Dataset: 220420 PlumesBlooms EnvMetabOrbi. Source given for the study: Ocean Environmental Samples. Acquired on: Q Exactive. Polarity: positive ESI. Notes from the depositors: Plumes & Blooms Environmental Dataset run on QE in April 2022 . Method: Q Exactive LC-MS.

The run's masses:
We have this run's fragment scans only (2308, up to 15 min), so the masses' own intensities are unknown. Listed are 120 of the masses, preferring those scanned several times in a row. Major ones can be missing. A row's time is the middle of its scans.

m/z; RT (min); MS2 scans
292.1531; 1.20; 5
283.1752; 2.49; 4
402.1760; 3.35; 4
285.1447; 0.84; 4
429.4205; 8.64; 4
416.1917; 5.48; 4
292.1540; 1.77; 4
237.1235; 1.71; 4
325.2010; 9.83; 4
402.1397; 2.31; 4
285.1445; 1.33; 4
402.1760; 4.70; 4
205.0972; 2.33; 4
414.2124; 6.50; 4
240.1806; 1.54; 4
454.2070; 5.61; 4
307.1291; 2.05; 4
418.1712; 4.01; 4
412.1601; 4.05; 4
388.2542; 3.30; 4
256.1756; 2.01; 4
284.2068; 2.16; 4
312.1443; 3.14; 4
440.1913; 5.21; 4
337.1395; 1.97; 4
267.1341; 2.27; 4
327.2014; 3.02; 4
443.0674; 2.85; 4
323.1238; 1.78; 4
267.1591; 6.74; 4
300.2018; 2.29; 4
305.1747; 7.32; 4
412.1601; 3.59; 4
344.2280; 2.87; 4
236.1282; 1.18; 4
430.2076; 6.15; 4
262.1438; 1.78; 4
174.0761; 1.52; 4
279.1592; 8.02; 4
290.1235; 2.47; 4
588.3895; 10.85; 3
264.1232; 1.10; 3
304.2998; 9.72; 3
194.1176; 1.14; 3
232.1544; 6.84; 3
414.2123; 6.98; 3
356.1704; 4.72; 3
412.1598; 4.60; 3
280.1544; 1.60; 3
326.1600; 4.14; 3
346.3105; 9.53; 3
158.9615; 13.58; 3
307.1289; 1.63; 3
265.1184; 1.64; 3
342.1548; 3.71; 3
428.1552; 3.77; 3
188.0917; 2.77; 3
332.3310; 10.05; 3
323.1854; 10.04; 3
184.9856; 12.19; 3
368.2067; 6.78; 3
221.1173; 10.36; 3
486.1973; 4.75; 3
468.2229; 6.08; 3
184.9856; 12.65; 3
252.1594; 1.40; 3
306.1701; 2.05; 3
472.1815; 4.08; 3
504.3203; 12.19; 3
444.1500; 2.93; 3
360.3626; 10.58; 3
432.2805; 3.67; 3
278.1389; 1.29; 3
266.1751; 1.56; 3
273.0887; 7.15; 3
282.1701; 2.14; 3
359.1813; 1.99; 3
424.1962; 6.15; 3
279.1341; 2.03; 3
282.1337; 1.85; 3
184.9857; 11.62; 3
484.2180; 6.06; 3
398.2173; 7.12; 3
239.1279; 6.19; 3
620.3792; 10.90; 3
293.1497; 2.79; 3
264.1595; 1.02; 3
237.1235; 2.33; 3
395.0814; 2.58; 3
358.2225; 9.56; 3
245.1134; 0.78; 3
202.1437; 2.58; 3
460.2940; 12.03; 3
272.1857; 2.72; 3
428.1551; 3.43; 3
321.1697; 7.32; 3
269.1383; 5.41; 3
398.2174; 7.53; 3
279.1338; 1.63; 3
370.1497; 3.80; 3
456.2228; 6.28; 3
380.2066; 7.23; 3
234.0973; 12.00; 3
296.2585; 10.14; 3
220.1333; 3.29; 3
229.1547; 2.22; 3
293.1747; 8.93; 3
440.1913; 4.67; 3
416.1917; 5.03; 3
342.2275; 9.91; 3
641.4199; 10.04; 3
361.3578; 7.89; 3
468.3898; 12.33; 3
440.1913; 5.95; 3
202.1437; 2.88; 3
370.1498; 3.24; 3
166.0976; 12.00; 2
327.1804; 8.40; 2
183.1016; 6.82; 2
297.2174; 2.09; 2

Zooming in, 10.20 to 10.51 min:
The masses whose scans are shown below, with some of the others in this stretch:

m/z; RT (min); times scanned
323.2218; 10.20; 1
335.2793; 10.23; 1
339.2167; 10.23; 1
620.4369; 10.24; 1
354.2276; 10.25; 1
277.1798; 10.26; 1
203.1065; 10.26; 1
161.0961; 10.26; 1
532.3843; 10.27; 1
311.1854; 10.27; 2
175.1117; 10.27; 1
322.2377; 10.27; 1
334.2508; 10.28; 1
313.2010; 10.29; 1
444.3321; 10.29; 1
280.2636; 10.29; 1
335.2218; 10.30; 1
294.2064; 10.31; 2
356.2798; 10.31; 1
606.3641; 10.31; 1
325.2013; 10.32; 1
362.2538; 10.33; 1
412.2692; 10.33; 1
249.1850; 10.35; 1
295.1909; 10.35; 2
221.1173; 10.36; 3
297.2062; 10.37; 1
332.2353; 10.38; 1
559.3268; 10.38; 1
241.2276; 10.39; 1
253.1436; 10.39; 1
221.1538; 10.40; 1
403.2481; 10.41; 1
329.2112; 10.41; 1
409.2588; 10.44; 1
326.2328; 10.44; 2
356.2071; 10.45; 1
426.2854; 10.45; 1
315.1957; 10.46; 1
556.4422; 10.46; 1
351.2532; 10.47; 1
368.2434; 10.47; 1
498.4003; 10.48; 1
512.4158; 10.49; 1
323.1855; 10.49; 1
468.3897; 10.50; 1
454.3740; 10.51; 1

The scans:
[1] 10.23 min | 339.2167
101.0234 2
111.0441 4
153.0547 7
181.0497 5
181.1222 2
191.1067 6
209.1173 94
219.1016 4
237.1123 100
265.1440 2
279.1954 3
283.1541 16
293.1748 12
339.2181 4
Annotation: C19H31O5+; most likely C19H30O5 as [M+H]+. No structure assigned.
Annotated peaks: 153.0547 C8H9O3+ | 181.0497 C9H9O4+ | 191.1067 C12H15O2+ | 209.1173 C12H17O3+ | 237.1123 C13H17O4+ | 283.1541 C15H23O5+ | 293.1748 C17H25O4+ | 339.2181 precursor

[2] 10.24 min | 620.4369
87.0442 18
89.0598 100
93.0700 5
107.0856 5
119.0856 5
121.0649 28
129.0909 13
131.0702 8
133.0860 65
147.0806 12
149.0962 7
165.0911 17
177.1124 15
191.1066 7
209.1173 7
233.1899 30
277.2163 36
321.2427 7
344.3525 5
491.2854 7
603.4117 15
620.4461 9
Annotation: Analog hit: Nonoxynol-9 | CCCCCCCCCc1ccc(OCCOCCOCCOCCOCCOCCOCCOCCOCCO)cc1 | [M+NH4]+ | delta -14.0157 | -CH2. (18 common, 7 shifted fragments) Likely C32H58O10, observed as [M+NH4]+. Probably one CH2 fewer (demethylated form or lower homolog); the site is not known. Treat the relationship as a lead only.
Annotated peaks: 87.0442 C4H7O2+ | 89.0598 C4H9O2+ | 93.0700 C7H9+ | 119.0856 C9H11+ | 121.0649 C8H9O+ | 131.0702 C6H11O3+ | 133.0860 C6H13O3+ | 147.0806 C10H11O+ | 149.0962 C10H13O+ | 165.0911 C10H13O2+ | 177.1124 C8H17O4+ | 191.1066 C12H15O2+ | 209.1173 C12H17O3+ | 233.1899 C16H25O+ | 277.2163 C18H29O2+ | 321.2427 C20H33O3+ | 491.2854 C24H43O10+ | 603.4117 C32H59O10+

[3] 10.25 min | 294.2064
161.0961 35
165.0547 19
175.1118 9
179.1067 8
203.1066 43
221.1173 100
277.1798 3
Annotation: The ion is C17H28NO3+.
Annotated peaks: 161.0961 C11H13O+ | 165.0547 C9H9O3+ | 175.1118 C12H15O+ | 179.1067 C11H15O2+ | 221.1173 C13H17O3+

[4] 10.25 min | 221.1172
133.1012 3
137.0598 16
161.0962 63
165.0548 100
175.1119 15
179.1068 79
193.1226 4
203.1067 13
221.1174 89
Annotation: The ion is C13H17O3+.
Annotated peaks: 137.0598 C8H9O2+ | 161.0962 C11H13O+ | 165.0548 C9H9O3+ | 175.1119 C12H15O+ | 179.1068 C11H15O2+ | 193.1226 C12H17O2+ | 203.1067 C13H15O2+ | 221.1174 precursor

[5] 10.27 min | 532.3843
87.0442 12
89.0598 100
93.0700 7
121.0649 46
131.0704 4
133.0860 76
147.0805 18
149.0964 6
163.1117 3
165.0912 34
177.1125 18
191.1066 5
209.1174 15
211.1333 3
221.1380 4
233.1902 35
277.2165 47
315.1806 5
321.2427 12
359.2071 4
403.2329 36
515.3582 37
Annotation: [M+NH4]+ of C28H50O8, probably CC(C)(C)CC(C)(C)c1ccc(OCCOCCOCCOCCOCCOCCOCCO)cc1.
Annotated peaks: 87.0442 C4H7O2+ | 93.0700 C7H9+ | 121.0649 C8H9O+ | 147.0805 C10H11O+ | 149.0964 C10H13O+ | 165.0912 C10H13O2+ | 191.1066 C12H15O2+ | 209.1174 C12H17O3+ | 233.1902 C16H25O+ (*CCOc1ccc(C(C)(C)CC(C)(C)C)cc1) | 277.2165 C18H29O2+ (*CCOCCOc1ccc(C(C)(C)CC(C)(C)C)cc1) | 315.1806 C16H27O6+ | 403.2329 C20H35O8+ (*c1ccc(OCCOCCOCCOCCOCCOCCOCCO)cc1) | 515.3582 C28H51O8+
Possible structures for C28H50O8 [M+NH4]+ (probability): CC(C)(C)CC(C)(C)c1ccc(OCCOCCOCCOCCOCCOCCOCCO)cc1, p=78% | not listed, p=22%

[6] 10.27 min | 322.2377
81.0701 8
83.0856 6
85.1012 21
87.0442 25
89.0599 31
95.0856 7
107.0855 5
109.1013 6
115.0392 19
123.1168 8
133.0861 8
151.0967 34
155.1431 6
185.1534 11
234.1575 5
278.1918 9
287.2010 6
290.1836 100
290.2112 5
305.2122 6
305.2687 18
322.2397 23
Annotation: The ion is C19H32NO3+. A better scan would help confirm this. Much of the strong signal is not assigned to this ion.

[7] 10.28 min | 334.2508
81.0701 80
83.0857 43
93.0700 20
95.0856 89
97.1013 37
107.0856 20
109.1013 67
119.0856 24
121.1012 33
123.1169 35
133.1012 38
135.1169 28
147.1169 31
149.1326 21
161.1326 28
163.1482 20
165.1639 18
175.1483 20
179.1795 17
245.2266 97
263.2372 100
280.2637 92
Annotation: Fragments with one fitting formula: 165.1639 C12H21+, 163.1482 C12H19+, 161.1326 C12H17+, 149.1326 C11H17+, 147.1169 C11H15+, 135.1169 C10H15+, 133.1012 C10H13+, 123.1169 C9H15+, 121.1012 C9H13+, 119.0856 C9H11+, 109.1013 C8H13+, 107.0856 C8H11+, 97.1013 C7H13+, 95.0856 C7H11+, 93.0700 C7H9+, 83.0857 C6H11+, 81.0701 C6H9+.

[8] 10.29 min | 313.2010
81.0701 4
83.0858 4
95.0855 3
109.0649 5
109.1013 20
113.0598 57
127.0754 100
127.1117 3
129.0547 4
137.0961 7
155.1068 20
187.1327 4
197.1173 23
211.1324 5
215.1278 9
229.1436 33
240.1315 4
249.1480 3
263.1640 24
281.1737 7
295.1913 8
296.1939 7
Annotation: The ion is C17H29O5+.
Annotated peaks: 81.0701 C6H9+ | 83.0858 C6H11+ | 109.0649 C7H9O+ | 109.1013 C8H13+ | 113.0598 C6H9O2+ | 127.0754 C7H11O2+ | 129.0547 C6H9O3+ | 137.0961 C9H13O+ | 155.1068 C9H15O2+ | 187.1327 C10H19O3+ | 197.1173 C11H17O3+ | 211.1324 C12H19O3+ | 215.1278 C11H19O4+ | 229.1436 C12H21O4+ | 263.1640 C16H23O3+ | 295.1913 C17H27O4+

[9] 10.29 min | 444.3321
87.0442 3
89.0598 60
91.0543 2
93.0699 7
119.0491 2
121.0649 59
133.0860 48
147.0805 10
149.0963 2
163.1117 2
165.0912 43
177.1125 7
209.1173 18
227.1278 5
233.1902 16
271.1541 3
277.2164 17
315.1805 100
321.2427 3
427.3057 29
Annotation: [M+NH4]+ of C24H42O6, probably CC(C)(C)CC(C)(C)c1ccc(OCCOCCOCCOCCOCCO)cc1.
Annotated peaks: 93.0699 C7H9+ | 121.0649 C8H9O+ | 147.0805 C10H11O+ | 165.0912 C10H13O2+ | 209.1173 C12H17O3+ | 227.1278 C12H19O4+ | 233.1902 C16H25O+ (*CCOc1ccc(C(C)(C)CC(C)(C)C)cc1) | 315.1805 C16H27O6+ (*c1ccc(OCCOCCOCCOCCOCCO)cc1) | 427.3057 C24H43O6+
Possible structures for C24H42O6 [M+NH4]+ (probability): CC(C)(C)CC(C)(C)c1ccc(OCCOCCOCCOCCOCCO)cc1, p=76% | not listed, p=24%

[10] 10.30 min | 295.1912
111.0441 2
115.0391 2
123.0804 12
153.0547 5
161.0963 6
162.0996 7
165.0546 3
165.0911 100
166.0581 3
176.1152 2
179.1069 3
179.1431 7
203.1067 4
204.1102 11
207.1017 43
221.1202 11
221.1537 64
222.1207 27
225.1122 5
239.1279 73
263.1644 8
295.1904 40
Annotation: C17H27O4+; most likely C17H26O4 as [M+H]+. No structure assigned.
Annotated peaks: 123.0804 C8H11O+ | 153.0547 C8H9O3+ | 161.0963 C11H13O+ | 165.0911 C10H13O2+ | 179.1431 C12H19O+ | 207.1017 C12H15O3+ | 221.1537 C14H21O2+ | 225.1122 C12H17O4+ | 239.1279 C13H19O4+ | 263.1644 C16H23O3+ | 295.1904 precursor

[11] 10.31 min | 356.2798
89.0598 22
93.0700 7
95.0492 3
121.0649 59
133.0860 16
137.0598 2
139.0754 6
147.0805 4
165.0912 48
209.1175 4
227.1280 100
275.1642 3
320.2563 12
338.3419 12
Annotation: [M+NH4]+ of C20H34O4; best candidate, uncertain: CC(C)(C)CC(C)(C)c1ccc(OCCOCCOCCO)cc1.
Annotated peaks: 93.0700 C7H9+ | 121.0649 C8H9O+ | 139.0754 C8H11O2+ | 165.0912 C10H13O2+ | 227.1280 C12H19O4+
Possible structures for C20H34O4 [M+NH4]+ (probability): CC(C)(C)CC(C)(C)c1ccc(OCCOCCOCCO)cc1, p=63% | CCCCCC(C)(C)c1ccc(OCCOCCOCCO)cc1, p=6% | not listed, p=31%

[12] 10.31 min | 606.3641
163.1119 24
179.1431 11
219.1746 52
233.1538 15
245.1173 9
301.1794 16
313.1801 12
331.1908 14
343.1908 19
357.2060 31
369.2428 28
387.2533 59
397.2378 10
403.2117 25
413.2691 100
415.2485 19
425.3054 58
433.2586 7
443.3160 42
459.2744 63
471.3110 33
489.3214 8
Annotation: Best ion formula, uncertain: C33H52NO9+. Another ion of the same compound would help confirm this.
Annotated peaks: 163.1119 C11H15O+ | 179.1431 C12H19O+ | 219.1746 C15H23O+ | 233.1538 C15H21O2+ | 245.1173 C15H17O3+ | 301.1794 C19H25O3+ | 313.1801 C20H25O3+ | 331.1908 C20H27O4+ | 343.1908 C21H27O4+ | 357.2060 C22H29O4+ | 369.2428 C24H33O3+ | 387.2533 C24H35O4+ | 397.2378 C25H33O4+ | 403.2117 C23H31O6+ | 413.2691 C26H37O4+ | 415.2485 C25H35O5+ | 425.3054 C28H41O3+ | 433.2586 C25H37O6+ | 443.3160 C28H43O4+ | 459.2744 C27H39O6+ | 471.3110 C29H43O5+ | 489.3214 C29H45O6+

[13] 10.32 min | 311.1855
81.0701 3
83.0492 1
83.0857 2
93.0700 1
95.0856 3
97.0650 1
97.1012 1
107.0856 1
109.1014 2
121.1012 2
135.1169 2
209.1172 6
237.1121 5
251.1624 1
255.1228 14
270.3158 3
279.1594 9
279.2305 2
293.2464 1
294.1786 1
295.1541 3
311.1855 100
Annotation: Best ion formula, uncertain: C17H27O5+.
Annotated peaks: 81.0701 C6H9+ | 83.0492 C5H7O+ | 83.0857 C6H11+ | 93.0700 C7H9+ | 95.0856 C7H11+ | 97.0650 C6H9O+ | 97.1012 C7H13+ | 107.0856 C8H11+ | 109.1014 C8H13+ | 121.1012 C9H13+ | 135.1169 C10H15+ | 209.1172 C12H17O3+ | 237.1121 C13H17O4+ | 255.1228 C13H19O5+ | 279.1594 C16H23O4+ | 295.1541 C16H23O5+ | 311.1855 precursor

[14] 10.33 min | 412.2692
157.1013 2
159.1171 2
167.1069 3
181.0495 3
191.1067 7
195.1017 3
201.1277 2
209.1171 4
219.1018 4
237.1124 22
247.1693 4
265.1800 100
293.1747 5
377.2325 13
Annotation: C22H38NO6+; most likely C22H34O6 as [M+NH4]+. No structure assigned.
Annotated peaks: 191.1067 C12H15O2+ | 237.1124 C13H17O4+ | 265.1800 C16H25O3+ | 293.1747 C17H25O4+ | 377.2325 C22H33O5+

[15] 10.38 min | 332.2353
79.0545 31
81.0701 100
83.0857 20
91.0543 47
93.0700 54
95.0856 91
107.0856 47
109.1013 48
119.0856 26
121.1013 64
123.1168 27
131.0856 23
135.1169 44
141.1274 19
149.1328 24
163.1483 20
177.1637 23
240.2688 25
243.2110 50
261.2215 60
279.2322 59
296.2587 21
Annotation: Mass differences fit HCl to 296.2587. Fragments with one fitting formula: 163.1483 C12H19+, 149.1328 C11H17+, 141.1274 C9H17O+, 135.1169 C10H15+, 131.0856 C10H11+, 123.1168 C9H15+, 121.1013 C9H13+, 119.0856 C9H11+, 109.1013 C8H13+, 107.0856 C8H11+, 95.0856 C7H11+, 93.0700 C7H9+, 91.0543 C7H7+, 83.0857 C6H11+, 81.0701 C6H9+, 79.0545 C6H7+.

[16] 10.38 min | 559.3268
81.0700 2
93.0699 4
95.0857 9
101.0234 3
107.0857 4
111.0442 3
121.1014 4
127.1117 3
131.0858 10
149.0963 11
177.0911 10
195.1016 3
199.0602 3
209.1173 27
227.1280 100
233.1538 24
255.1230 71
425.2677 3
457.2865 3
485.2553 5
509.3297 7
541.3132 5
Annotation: Best ion formula, uncertain: C32H47O8+.
Annotated peaks: 95.0857 C7H11+ | 107.0857 C8H11+ | 131.0858 C10H11+ | 149.0963 C10H13O+ | 177.0911 C11H13O2+ | 209.1173 C12H17O3+ | 227.1280 C12H19O4+ | 233.1538 C15H21O2+ | 255.1230 C13H19O5+

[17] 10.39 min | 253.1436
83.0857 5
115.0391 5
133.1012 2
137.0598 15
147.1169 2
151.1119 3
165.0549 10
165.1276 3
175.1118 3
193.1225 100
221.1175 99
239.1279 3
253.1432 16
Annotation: The ion is C14H21O4+.
Annotated peaks: 83.0857 C6H11+ | 115.0391 C5H7O3+ | 137.0598 C8H9O2+ | 165.0549 C9H9O3+ | 193.1225 C12H17O2+ | 221.1175 C13H17O3+ | 253.1432 precursor

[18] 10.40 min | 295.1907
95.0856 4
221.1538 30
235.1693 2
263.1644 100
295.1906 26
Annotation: C17H27O4+; most likely C17H26O4 as [M+H]+. No structure assigned.
Annotated peaks: 95.0856 C7H11+ | 221.1538 C14H21O2+ | 263.1644 C16H23O3+ | 295.1906 precursor

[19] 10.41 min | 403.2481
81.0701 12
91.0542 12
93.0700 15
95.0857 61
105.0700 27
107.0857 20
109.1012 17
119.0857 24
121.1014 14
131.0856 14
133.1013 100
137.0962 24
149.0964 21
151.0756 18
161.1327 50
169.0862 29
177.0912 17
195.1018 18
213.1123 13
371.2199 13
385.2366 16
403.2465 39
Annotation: The ion is C24H35O5+.
Annotated peaks: 81.0701 C6H9+ | 91.0542 C7H7+ | 93.0700 C7H9+ | 95.0857 C7H11+ | 105.0700 C8H9+ | 107.0857 C8H11+ | 109.1012 C8H13+ | 119.0857 C9H11+ | 121.1014 C9H13+ | 131.0856 C10H11+ | 133.1013 C10H13+ | 137.0962 C9H13O+ | 149.0964 C10H13O+ | 151.0756 C9H11O2+ | 161.1327 C12H17+ | 169.0862 C9H13O3+ | 177.0912 C11H13O2+ | 195.1018 C11H15O3+ | 213.1123 C11H17O4+ | 385.2366 C24H33O4+ | 403.2465 precursor

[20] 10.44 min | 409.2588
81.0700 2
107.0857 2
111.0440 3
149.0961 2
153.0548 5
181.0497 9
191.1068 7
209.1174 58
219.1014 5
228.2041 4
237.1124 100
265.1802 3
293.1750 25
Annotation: C23H37O6+; most likely C23H36O6 as [M+H]+. No structure assigned.
Annotated peaks: 153.0548 C8H9O3+ | 181.0497 C9H9O4+ | 191.1068 C12H15O2+ | 209.1174 C12H17O3+ | 219.1014 C13H15O3+ | 237.1124 C13H17O4+ | 293.1750 C17H25O4+

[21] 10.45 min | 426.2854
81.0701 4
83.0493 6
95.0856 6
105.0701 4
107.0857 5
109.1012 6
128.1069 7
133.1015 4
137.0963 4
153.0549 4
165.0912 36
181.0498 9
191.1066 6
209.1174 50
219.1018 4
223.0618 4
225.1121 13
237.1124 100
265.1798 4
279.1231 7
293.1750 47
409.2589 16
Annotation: Appears at about the same time as scan 20, and the two masses fit one molecule, C23H36O6, as [M+H]+ there and [M+NH4]+ here. The ion is then C23H40NO6+.
Annotated peaks: 81.0701 C6H9+ | 83.0493 C5H7O+ | 95.0856 C7H11+ | 107.0857 C8H11+ | 109.1012 C8H13+ | 133.1015 C10H13+ | 137.0963 C9H13O+ | 153.0549 C8H9O3+ | 165.0912 C10H13O2+ | 181.0498 C9H9O4+ | 191.1066 C12H15O2+ | 209.1174 C12H17O3+ | 219.1018 C13H15O3+ | 225.1121 C12H17O4+ | 237.1124 C13H17O4+ | 293.1750 C17H25O4+ | 409.2589 C23H37O6+

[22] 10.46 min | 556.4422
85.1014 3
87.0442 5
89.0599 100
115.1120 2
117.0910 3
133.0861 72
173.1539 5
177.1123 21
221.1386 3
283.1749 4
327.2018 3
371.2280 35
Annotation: Likely Octaethylene glycol monododecyl ether, CCCCCCCCCCCCOCCOCCOCCOCCOCCOCCOCCOCCO or a close isomer (C28H58O9, [M+NH4]+).
Annotated peaks: 87.0442 C4H7O2+ | 89.0599 C4H9O2+ | 133.0861 C6H13O3+ | 173.1539 C10H21O2+ | 177.1123 C8H17O4+ | 283.1749 C12H27O7+ | 371.2280 C16H35O9+

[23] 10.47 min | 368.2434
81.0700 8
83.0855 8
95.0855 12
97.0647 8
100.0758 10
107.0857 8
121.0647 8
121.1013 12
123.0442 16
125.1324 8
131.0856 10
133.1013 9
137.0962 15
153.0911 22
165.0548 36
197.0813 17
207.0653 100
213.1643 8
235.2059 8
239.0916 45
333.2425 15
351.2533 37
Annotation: Best ion formula, uncertain: C20H34NO5+. A better scan would help confirm this.
Annotated peaks: 81.0700 C6H9+ | 83.0855 C6H11+ | 95.0855 C7H11+ | 97.0647 C6H9O+ | 107.0857 C8H11+ | 121.0647 C8H9O+ | 121.1013 C9H13+ | 123.0442 C7H7O2+ | 125.1324 C9H17+ | 131.0856 C10H11+ | 133.1013 C10H13+ | 137.0962 C9H13O+ | 153.0911 C9H13O2+ | 165.0548 C9H9O3+ | 197.0813 C10H13O4+ | 235.2059 C16H27O+ | 239.0916 C12H15O5+

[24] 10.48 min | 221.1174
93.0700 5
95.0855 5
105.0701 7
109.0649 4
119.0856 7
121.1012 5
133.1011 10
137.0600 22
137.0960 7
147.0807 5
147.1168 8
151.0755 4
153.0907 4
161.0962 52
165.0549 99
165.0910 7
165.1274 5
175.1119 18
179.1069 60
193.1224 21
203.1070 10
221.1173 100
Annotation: The ion is C13H17O3+. May be an in-source fragment.
Annotated peaks: 93.0700 C7H9+ | 95.0855 C7H11+ | 105.0701 C8H9+ | 119.0856 C9H11+ | 121.1012 C9H13+ | 133.1011 C10H13+ | 137.0600 C8H9O2+ | 137.0960 C9H13O+ | 147.0807 C10H11O+ | 147.1168 C11H15+ | 161.0962 C11H13O+ | 165.0549 C9H9O3+ | 165.0910 C10H13O2+ | 165.1274 C11H17O+ | 175.1119 C12H15O+ | 179.1069 C11H15O2+ | 193.1224 C12H17O2+ | 203.1070 C13H15O2+ | 221.1173 precursor

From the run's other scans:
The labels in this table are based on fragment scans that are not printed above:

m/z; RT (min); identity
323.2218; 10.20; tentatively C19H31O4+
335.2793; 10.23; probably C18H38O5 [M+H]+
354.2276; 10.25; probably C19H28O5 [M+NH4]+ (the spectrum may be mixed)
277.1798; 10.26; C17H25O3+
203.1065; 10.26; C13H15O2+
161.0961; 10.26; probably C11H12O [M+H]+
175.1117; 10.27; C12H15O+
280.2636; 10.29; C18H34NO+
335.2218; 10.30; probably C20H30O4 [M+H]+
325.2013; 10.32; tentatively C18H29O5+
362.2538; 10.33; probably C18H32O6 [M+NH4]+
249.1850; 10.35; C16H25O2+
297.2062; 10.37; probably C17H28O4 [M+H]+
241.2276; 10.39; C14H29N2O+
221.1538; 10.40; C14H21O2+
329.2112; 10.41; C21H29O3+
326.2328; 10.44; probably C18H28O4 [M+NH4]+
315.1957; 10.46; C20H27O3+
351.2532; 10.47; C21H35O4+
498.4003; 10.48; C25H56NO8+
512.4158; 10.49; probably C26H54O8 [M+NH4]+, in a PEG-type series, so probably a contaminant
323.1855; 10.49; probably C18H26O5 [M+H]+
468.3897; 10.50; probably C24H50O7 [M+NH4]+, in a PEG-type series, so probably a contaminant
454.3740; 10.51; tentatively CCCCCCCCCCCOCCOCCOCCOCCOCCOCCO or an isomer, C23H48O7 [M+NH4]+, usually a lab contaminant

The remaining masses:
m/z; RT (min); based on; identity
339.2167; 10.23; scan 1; probably C19H30O5 [M+H]+
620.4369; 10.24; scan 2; probably C32H58O10 [M+NH4]+
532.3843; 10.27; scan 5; likely CC(C)(C)CC(C)(C)c1ccc(OCCOCCOCCOCCOCCOCCOCCO)cc1, C28H50O8 [M+NH4]+, usually a lab contaminant
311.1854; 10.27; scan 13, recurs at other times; tentatively C17H27O5+ (perhaps background, or a peak's tail)
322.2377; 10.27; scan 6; probably C19H32NO3+ (the spectrum may be mixed)
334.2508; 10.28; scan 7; no label
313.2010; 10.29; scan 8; C17H29O5+
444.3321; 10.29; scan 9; likely CC(C)(C)CC(C)(C)c1ccc(OCCOCCOCCOCCOCCO)cc1, C24H42O6 [M+NH4]+, usually a lab contaminant
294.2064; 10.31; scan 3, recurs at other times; C17H28NO3+ (perhaps background, or a peak's tail)
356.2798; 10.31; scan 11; tentatively CC(C)(C)CC(C)(C)c1ccc(OCCOCCOCCO)cc1, C20H34O4 [M+NH4]+, usually a lab contaminant
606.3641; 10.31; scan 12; tentatively C33H52NO9+
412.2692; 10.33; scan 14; probably C22H34O6 [M+NH4]+
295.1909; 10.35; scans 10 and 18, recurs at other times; probably C17H26O4 [M+H]+ (perhaps background, or a peak's tail)
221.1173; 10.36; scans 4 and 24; C13H17O3+
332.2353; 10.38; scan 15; no label
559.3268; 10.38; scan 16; tentatively C32H47O8+
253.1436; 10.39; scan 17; C14H21O4+
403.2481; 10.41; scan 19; C24H35O5+
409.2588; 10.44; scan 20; probably C23H36O6 [M+H]+
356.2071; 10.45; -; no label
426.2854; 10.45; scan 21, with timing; probably [M+NH4]+ of the molecule that gives 409.2588 (C23H36O6)
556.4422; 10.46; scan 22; likely Octaethylene glycol monododecyl ether or an isomer, C28H58O9 [M+NH4]+, usually a lab contaminant
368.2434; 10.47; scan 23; tentatively C20H34NO5+

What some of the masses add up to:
- At 10.44 min, 2 masses probably come from one molecule, C23H36O6: 409.2588 [M+H]+ and 426.2854 [M+NH4]+.